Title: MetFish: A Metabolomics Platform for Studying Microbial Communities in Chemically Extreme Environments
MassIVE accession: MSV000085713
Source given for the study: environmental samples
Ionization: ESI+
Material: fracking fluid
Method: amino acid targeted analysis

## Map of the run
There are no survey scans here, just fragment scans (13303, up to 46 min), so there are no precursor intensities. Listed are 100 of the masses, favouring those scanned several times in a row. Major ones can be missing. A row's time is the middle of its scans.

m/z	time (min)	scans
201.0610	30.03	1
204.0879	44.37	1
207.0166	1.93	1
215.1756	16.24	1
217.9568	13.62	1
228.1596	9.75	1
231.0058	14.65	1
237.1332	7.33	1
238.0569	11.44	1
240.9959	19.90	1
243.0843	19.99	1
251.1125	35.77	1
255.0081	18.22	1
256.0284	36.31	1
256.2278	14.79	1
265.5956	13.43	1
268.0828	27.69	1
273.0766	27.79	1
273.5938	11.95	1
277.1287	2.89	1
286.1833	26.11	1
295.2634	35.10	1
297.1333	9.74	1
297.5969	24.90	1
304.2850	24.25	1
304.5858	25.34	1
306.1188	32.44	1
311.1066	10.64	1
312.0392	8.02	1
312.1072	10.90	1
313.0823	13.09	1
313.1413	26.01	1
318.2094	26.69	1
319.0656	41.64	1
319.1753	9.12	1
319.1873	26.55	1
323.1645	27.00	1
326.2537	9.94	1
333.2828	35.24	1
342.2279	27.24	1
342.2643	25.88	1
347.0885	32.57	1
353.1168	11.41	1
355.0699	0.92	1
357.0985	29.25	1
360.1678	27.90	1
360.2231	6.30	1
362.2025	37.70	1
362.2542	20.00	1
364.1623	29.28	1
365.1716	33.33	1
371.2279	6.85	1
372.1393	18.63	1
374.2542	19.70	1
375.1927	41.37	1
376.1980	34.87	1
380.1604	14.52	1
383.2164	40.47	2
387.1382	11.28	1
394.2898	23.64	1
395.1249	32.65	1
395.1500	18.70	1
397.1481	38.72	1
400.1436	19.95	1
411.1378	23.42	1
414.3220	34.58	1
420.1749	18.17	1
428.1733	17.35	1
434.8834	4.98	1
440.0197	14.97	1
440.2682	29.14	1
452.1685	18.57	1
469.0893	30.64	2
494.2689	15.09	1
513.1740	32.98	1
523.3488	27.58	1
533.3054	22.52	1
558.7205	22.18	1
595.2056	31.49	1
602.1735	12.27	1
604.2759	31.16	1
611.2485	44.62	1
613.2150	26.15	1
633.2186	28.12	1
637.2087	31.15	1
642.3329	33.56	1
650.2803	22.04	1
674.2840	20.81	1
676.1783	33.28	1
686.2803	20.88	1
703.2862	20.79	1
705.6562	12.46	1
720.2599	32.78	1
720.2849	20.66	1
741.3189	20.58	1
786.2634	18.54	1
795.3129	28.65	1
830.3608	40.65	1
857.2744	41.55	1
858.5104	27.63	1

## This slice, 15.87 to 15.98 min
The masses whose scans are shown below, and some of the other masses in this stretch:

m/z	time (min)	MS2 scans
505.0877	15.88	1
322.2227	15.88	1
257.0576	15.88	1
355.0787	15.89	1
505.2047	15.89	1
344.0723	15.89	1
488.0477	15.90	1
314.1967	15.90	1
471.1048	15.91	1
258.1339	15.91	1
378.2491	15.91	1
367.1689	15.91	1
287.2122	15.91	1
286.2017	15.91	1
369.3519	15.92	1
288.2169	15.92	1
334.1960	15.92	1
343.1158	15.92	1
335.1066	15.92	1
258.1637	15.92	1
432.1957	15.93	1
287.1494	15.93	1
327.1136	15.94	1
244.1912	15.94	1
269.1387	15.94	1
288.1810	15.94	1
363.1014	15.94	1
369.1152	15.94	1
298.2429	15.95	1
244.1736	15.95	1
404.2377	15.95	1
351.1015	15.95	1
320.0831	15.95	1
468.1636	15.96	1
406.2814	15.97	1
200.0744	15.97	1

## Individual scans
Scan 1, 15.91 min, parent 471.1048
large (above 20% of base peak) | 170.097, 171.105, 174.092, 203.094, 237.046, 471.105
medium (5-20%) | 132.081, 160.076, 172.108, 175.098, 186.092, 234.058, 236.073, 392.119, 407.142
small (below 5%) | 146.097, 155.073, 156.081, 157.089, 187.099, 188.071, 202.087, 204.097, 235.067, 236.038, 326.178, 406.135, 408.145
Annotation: Fragments with one fitting formula: 132.081 C9H10N+. Formula candidates: C14H25N4O10P2+, score 0.47. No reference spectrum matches.

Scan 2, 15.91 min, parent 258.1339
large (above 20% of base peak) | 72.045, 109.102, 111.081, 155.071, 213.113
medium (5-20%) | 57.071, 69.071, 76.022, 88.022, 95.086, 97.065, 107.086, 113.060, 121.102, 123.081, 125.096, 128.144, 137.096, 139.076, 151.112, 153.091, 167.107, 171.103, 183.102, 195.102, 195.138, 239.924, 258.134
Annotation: Likely formula C12H19NO5 ([M+H]+, ion C12H20NO5+). Confidence 0.71.
Peaks: 57.071: C4H9+ | 69.071: C5H9+ | 72.045: C3H6NO+ | 95.086: C7H11+ | 97.065: C6H9O+ | 107.086: C8H11+ | 109.102: C8H13+ | 111.081: C7H11O+ | 113.060: C6H9O2+ | 121.102: C9H13+ | 123.081: C8H11O+ | 125.096: C8H13O+ | 128.144: C8H18N+ | 137.096: C9H13O+ | 139.076: C8H11O2+ | 151.112: C10H15O+ | 153.091: C9H13O2+ | 155.071: C8H11O3+ | 167.107: C10H15O2+ | 183.102: C10H15O3+ | 195.102: C11H15O3+ | 213.113: C11H17O4+ | 258.134: C12H20NO5+ (precursor)

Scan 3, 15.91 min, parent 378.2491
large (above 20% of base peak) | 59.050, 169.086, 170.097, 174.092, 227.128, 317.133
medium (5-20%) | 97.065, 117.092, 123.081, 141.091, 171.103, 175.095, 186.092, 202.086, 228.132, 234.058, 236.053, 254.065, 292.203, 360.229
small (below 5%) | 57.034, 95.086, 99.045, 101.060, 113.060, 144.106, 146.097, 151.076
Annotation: Ion formula probably C18H36NO7+. Much of the strong signal is not assigned to this ion.

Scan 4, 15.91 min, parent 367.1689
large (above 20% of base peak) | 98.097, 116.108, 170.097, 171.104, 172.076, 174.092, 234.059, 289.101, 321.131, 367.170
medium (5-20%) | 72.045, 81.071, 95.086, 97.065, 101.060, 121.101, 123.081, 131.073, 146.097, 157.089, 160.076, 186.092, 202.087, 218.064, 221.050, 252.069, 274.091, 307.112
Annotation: Formula candidates: C18H27N2O4S+, score 0.52. If right, neutral C18H26N2O4S, [M+H]+. If C18H27N2O4S+: assigned product ions: 307.112 C15H19N2O3S+, 289.101 C15H17N2O2S+, 274.091 C15H16NO2S+, 252.069 C12H14NO3S+, 234.059 C12H12NO2S+, 218.064 C12H12NOS+, 202.087 C12H12NO2+, 186.092 C12H12NO+, 172.076 C11H10NO+, 160.076 C10H10NO+, 146.097 C10H12N+, 123.081 C8H11O+, 121.101 C9H13+, 116.108 C6H14NO+, 101.060 C5H9O2+, 98.097 C6H12N+, 97.065 C6H9O+, 95.086 C7H11+, 81.071 C6H9+, 72.045 C3H6NO+. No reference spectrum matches.

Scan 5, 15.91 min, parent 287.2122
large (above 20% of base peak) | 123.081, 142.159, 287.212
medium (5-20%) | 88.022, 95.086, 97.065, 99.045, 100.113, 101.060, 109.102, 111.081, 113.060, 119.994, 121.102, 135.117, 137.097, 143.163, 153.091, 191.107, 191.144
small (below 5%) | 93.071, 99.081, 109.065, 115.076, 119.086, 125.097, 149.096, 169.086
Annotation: Likely formula C18H26N2O ([M+H]+, ion C18H27N2O+). Confidence 0.76.
Peaks: 93.071: C7H9+ | 95.086: C7H11+ | 97.065: C6H9O+ | 99.081: C6H11O+ | 100.113: C6H14N+ | 109.065: C7H9O+ | 109.102: C8H13+ | 111.081: C7H11O+ | 119.086: C9H11+ | 121.102: C9H13+ | 123.081: C8H11O+ | 125.097: C8H13O+ | 135.117: C10H15+ | 137.097: C9H13O+ | 142.159: C9H20N+ | 149.096: C10H13O+ | 191.144: C13H19O+ | 287.212: C18H27N2O+ (precursor)
Chance of each structure for C18H26N2O [M+H]+: 12% 2-(dibutylamino)-1-(1H-indol-3-yl)ethanone, CCCCN(CCCC)CC(=O)c1c[nH]c2ccccc12 | 88% not listed

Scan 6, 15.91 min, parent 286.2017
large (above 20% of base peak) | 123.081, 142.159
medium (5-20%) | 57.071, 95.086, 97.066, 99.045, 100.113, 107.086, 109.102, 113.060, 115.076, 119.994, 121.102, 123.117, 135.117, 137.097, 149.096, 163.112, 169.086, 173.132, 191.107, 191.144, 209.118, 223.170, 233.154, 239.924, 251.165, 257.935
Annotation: The ion is C15H28NO4+. Confidence 0.96.
Peaks: 57.071: C4H9+ | 95.086: C7H11+ | 97.066: C6H9O+ | 99.045: C5H7O2+ | 107.086: C8H11+ | 109.102: C8H13+ | 113.060: C6H9O2+ | 115.076: C6H11O2+ | 121.102: C9H13+ | 123.081: C8H11O+ | 123.117: C9H15+ | 135.117: C10H15+ | 137.097: C9H13O+ | 149.096: C10H13O+ | 169.086: C9H13O3+ | 173.132: C13H17+ | 191.107: C12H15O2+ | 191.144: C13H19O+ | 209.118: C12H17O3+ | 223.170: C14H23O2+ | 233.154: C15H21O2+ | 251.165: C15H23O3+

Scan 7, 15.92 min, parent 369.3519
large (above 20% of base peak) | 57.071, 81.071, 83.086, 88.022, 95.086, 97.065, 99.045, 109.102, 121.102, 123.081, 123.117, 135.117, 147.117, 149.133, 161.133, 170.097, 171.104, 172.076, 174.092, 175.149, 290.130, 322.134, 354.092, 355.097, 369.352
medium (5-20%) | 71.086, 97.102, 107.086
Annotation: Ion formula probably C27H45+.

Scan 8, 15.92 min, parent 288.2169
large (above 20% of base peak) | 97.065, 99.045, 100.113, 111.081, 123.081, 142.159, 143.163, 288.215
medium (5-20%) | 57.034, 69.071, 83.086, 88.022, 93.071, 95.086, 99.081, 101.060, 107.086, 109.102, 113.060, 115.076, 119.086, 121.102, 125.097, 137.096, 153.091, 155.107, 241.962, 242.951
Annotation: The ion is C15H30NO4+. Confidence 0.96.
Peaks: 57.034: C3H5O+ | 69.071: C5H9+ | 83.086: C6H11+ | 93.071: C7H9+ | 95.086: C7H11+ | 97.065: C6H9O+ | 99.045: C5H7O2+ | 99.081: C6H11O+ | 101.060: C5H9O2+ | 107.086: C8H11+ | 109.102: C8H13+ | 111.081: C7H11O+ | 113.060: C6H9O2+ | 115.076: C6H11O2+ | 119.086: C9H11+ | 121.102: C9H13+ | 123.081: C8H11O+ | 125.097: C8H13O+ | 137.096: C9H13O+ | 153.091: C9H13O2+ | 155.107: C9H15O2+ | 288.215: C15H30NO4+ (precursor)

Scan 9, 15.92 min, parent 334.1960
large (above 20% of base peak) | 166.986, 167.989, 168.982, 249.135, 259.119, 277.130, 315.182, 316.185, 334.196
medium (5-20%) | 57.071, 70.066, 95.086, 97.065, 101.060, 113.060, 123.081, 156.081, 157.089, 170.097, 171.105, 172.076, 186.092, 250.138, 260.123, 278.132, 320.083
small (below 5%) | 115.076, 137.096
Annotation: Fragments with one fitting formula: 156.081 C11H10N+, 123.081 C8H11O+, 101.060 C5H9O2+, 97.065 C6H9O+, 95.086 C7H11+, 70.066 C4H8N+, 57.071 C4H9+. No confident formula. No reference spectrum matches.

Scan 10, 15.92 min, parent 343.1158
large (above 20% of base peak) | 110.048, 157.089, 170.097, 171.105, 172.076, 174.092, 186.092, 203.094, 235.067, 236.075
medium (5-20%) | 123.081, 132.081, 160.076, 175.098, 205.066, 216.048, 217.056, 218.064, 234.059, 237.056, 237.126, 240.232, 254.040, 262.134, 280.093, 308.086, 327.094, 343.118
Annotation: Fragments with one fitting formula: 132.081 C9H10N+, 123.081 C8H11O+. No confident formula. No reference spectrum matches.

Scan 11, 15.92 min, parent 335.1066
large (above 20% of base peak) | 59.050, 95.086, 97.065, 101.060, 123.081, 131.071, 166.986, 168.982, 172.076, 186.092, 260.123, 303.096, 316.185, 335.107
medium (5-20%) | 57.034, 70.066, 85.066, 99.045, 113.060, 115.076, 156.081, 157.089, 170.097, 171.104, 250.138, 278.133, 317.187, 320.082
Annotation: Fragments with one fitting formula: 156.081 C11H10N+, 123.081 C8H11O+, 115.076 C6H11O2+, 113.060 C6H9O2+, 101.060 C5H9O2+, 99.045 C5H7O2+, 97.065 C6H9O+, 95.086 C7H11+, 85.066 C5H9O+, 70.066 C4H8N+, 59.050 C3H7O+, 57.034 C3H5O+. No confident formula. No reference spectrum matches.

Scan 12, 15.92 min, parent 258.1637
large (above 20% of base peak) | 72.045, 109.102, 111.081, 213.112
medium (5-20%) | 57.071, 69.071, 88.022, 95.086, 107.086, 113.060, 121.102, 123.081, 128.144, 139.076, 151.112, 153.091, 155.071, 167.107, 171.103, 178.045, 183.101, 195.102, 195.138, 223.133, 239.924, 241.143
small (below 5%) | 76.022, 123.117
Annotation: Fragments with one fitting formula: 151.112 C10H15O+, 128.144 C8H18N+, 123.081 C8H11O+, 121.102 C9H13+, 111.081 C7H11O+, 109.102 C8H13+, 107.086 C8H11+, 95.086 C7H11+, 72.045 C3H6NO+, 69.071 C5H9+, 57.071 C4H9+. No confident formula. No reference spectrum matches.

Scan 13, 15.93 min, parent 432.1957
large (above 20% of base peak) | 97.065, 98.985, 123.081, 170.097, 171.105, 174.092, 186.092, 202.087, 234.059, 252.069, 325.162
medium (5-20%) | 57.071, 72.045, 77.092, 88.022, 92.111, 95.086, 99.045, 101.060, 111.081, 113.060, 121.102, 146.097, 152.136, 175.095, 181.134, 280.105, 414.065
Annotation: Ion formula probably C22H30N3O4S+. Confidence 0.72.
Peaks: 57.071: C4H9+ | 72.045: C3H6NO+ | 88.022: C3H6NS+ | 95.086: C7H11+ | 97.065: C6H9O+ | 99.045: C5H7O2+ | 101.060: C5H9O2+ | 111.081: C7H11O+ | 113.060: C6H9O2+ | 121.102: C9H13+ | 123.081: C8H11O+ | 146.097: C10H12N+ | 181.134: C10H17N2O+ | 186.092: C12H12NO+ | 202.087: C12H12NO2+ | 234.059: C12H12NO2S+ | 280.105: C17H16N2S+•

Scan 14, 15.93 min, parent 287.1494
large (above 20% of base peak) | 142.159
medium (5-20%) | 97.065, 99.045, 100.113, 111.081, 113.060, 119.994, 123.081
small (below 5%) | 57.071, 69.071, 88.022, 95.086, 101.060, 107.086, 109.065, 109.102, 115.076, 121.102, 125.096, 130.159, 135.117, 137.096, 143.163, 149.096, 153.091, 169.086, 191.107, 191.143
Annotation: The ion is C14H23O6+. Another ion of the same compound would help confirm this. Much of the strong signal is not assigned to this ion.

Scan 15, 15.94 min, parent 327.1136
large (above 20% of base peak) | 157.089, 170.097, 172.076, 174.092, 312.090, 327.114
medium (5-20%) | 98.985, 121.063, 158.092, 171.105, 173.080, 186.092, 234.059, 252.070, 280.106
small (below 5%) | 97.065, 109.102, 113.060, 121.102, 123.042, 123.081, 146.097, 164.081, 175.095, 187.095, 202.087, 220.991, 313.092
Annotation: Fragments with one fitting formula: 123.081 C8H11O+. Formula candidates: C21H15N2O2+, score 0.60. If right, neutral C21H14N2O2, [M+H]+. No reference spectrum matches.

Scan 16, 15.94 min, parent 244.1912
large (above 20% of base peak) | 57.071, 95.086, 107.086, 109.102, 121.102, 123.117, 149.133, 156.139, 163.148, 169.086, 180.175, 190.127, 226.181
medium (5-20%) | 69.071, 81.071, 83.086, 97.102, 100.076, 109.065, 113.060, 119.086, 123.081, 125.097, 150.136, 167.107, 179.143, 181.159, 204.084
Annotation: The ion is C13H26NO3+. Confidence 1.00.
Peaks: 57.071: C4H9+ | 69.071: C5H9+ | 81.071: C6H9+ | 83.086: C6H11+ | 95.086: C7H11+ | 97.102: C7H13+ | 107.086: C8H11+ | 109.065: C7H9O+ | 109.102: C8H13+ | 113.060: C6H9O2+ | 119.086: C9H11+ | 121.102: C9H13+ | 123.081: C8H11O+ | 123.117: C9H15+ | 125.097: C8H13O+ | 149.133: C11H17+ | 156.139: C9H18NO+ | 163.148: C12H19+ | 167.107: C10H15O2+ | 179.143: C12H19O+ | 180.175: C12H22N+ | 181.159: C12H21O+ | 226.181: C13H24NO2+

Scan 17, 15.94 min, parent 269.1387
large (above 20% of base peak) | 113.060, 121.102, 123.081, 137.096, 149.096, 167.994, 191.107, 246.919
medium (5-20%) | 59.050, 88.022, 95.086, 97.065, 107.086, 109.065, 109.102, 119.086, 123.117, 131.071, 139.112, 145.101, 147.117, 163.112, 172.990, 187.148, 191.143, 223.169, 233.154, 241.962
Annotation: The ion is C14H21O5+. Confidence 0.97.
Peaks: 59.050: C3H7O+ | 95.086: C7H11+ | 97.065: C6H9O+ | 107.086: C8H11+ | 109.065: C7H9O+ | 109.102: C8H13+ | 113.060: C6H9O2+ | 119.086: C9H11+ | 121.102: C9H13+ | 123.081: C8H11O+ | 123.117: C9H15+ | 131.071: C6H11O3+ | 137.096: C9H13O+ | 139.112: C9H15O+ | 145.101: C11H13+ | 147.117: C11H15+ | 149.096: C10H13O+ | 163.112: C11H15O+ | 191.107: C12H15O2+ | 191.143: C13H19O+

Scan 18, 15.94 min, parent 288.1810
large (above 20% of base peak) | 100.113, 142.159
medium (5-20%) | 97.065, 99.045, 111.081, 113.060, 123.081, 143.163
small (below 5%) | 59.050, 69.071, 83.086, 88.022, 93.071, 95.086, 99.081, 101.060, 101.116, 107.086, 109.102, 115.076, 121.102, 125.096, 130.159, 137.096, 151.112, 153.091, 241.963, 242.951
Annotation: The ion is C14H26NO5+. Confidence 0.97.
Peaks: 95.086: C7H11+ | 97.065: C6H9O+ | 99.045: C5H7O2+ | 101.060: C5H9O2+ | 111.081: C7H11O+ | 113.060: C6H9O2+ | 123.081: C8H11O+

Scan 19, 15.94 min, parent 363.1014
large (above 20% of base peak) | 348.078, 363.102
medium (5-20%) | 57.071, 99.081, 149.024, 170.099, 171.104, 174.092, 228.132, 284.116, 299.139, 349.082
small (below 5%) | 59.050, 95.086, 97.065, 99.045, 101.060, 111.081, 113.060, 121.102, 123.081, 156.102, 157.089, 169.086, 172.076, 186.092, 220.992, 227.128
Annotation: Ion formula probably C17H19N2O5S+. A better scan would help confirm this. Confidence 0.70.
Peaks: 57.071: C4H9+ | 59.050: C3H7O+ | 95.086: C7H11+ | 97.065: C6H9O+ | 99.045: C5H7O2+ | 99.081: C6H11O+ | 101.060: C5H9O2+ | 111.081: C7H11O+ | 113.060: C6H9O2+ | 121.102: C9H13+ | 123.081: C8H11O+ | 149.024: C8H5O3+ | 156.102: C8H14NO2+ | 157.089: C11H11N+• | 169.086: C9H13O3+ | 172.076: C11H10NO+ | 186.092: C12H12NO+ | 284.116: C16H16N2O3+• | 299.139: C17H19N2O3+ | 348.078: C16H16N2O5S+• | 363.102: C17H19N2O5S+ (precursor)

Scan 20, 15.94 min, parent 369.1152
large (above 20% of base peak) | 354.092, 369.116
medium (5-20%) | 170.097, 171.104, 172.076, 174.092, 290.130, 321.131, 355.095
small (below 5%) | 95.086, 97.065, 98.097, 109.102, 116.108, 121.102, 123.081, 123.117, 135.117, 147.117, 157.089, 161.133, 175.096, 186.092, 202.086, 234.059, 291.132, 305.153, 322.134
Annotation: Fragments with one fitting formula: 161.133 C12H17+, 147.117 C11H15+, 135.117 C10H15+, 123.117 C9H15+, 123.081 C8H11O+, 121.102 C9H13+, 116.108 C6H14NO+, 109.102 C8H13+, 98.097 C6H12N+, 97.065 C6H9O+, 95.086 C7H11+. Formula candidates: C13H25N2O6S2+, score 0.11. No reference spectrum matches.

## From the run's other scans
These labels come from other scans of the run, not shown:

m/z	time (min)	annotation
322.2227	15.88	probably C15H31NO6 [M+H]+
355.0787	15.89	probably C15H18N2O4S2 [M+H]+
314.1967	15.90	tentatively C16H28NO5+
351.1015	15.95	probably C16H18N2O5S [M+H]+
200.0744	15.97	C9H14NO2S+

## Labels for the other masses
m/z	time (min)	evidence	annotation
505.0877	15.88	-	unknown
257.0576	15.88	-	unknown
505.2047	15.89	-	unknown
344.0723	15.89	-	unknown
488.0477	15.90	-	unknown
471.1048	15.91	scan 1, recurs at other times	unknown (perhaps background, or a peak's tail)
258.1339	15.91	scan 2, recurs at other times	probably C12H19NO5 [M+H]+ (perhaps background, or a peak's tail)
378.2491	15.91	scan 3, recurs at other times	tentatively C18H36NO7+ (the spectrum may be mixed) (perhaps background, or a peak's tail)
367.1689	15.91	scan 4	unknown
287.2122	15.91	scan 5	probably C18H26N2O [M+H]+
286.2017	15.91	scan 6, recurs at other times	C15H28NO4+ (perhaps background, or a peak's tail)
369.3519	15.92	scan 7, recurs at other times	tentatively C27H45+ (perhaps background, or a peak's tail)
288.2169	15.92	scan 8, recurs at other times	C15H30NO4+ (perhaps background, or a peak's tail)
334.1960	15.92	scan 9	unknown
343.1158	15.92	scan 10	unknown
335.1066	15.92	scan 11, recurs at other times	unknown (perhaps background, or a peak's tail)
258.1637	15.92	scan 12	unknown
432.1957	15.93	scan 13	tentatively C22H30N3O4S+
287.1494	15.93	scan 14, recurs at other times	probably C14H23O6+ (the spectrum may be mixed) (perhaps background, or a peak's tail)
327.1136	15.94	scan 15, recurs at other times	unknown (perhaps background, or a peak's tail)
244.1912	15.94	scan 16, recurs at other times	C13H26NO3+ (perhaps background, or a peak's tail)
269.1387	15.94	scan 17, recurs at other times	C14H21O5+ (perhaps background, or a peak's tail)
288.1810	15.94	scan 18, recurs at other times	C14H26NO5+ (perhaps background, or a peak's tail)
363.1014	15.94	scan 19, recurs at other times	tentatively C17H19N2O5S+ (perhaps background, or a peak's tail)
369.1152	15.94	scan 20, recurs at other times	unknown (perhaps background, or a peak's tail)
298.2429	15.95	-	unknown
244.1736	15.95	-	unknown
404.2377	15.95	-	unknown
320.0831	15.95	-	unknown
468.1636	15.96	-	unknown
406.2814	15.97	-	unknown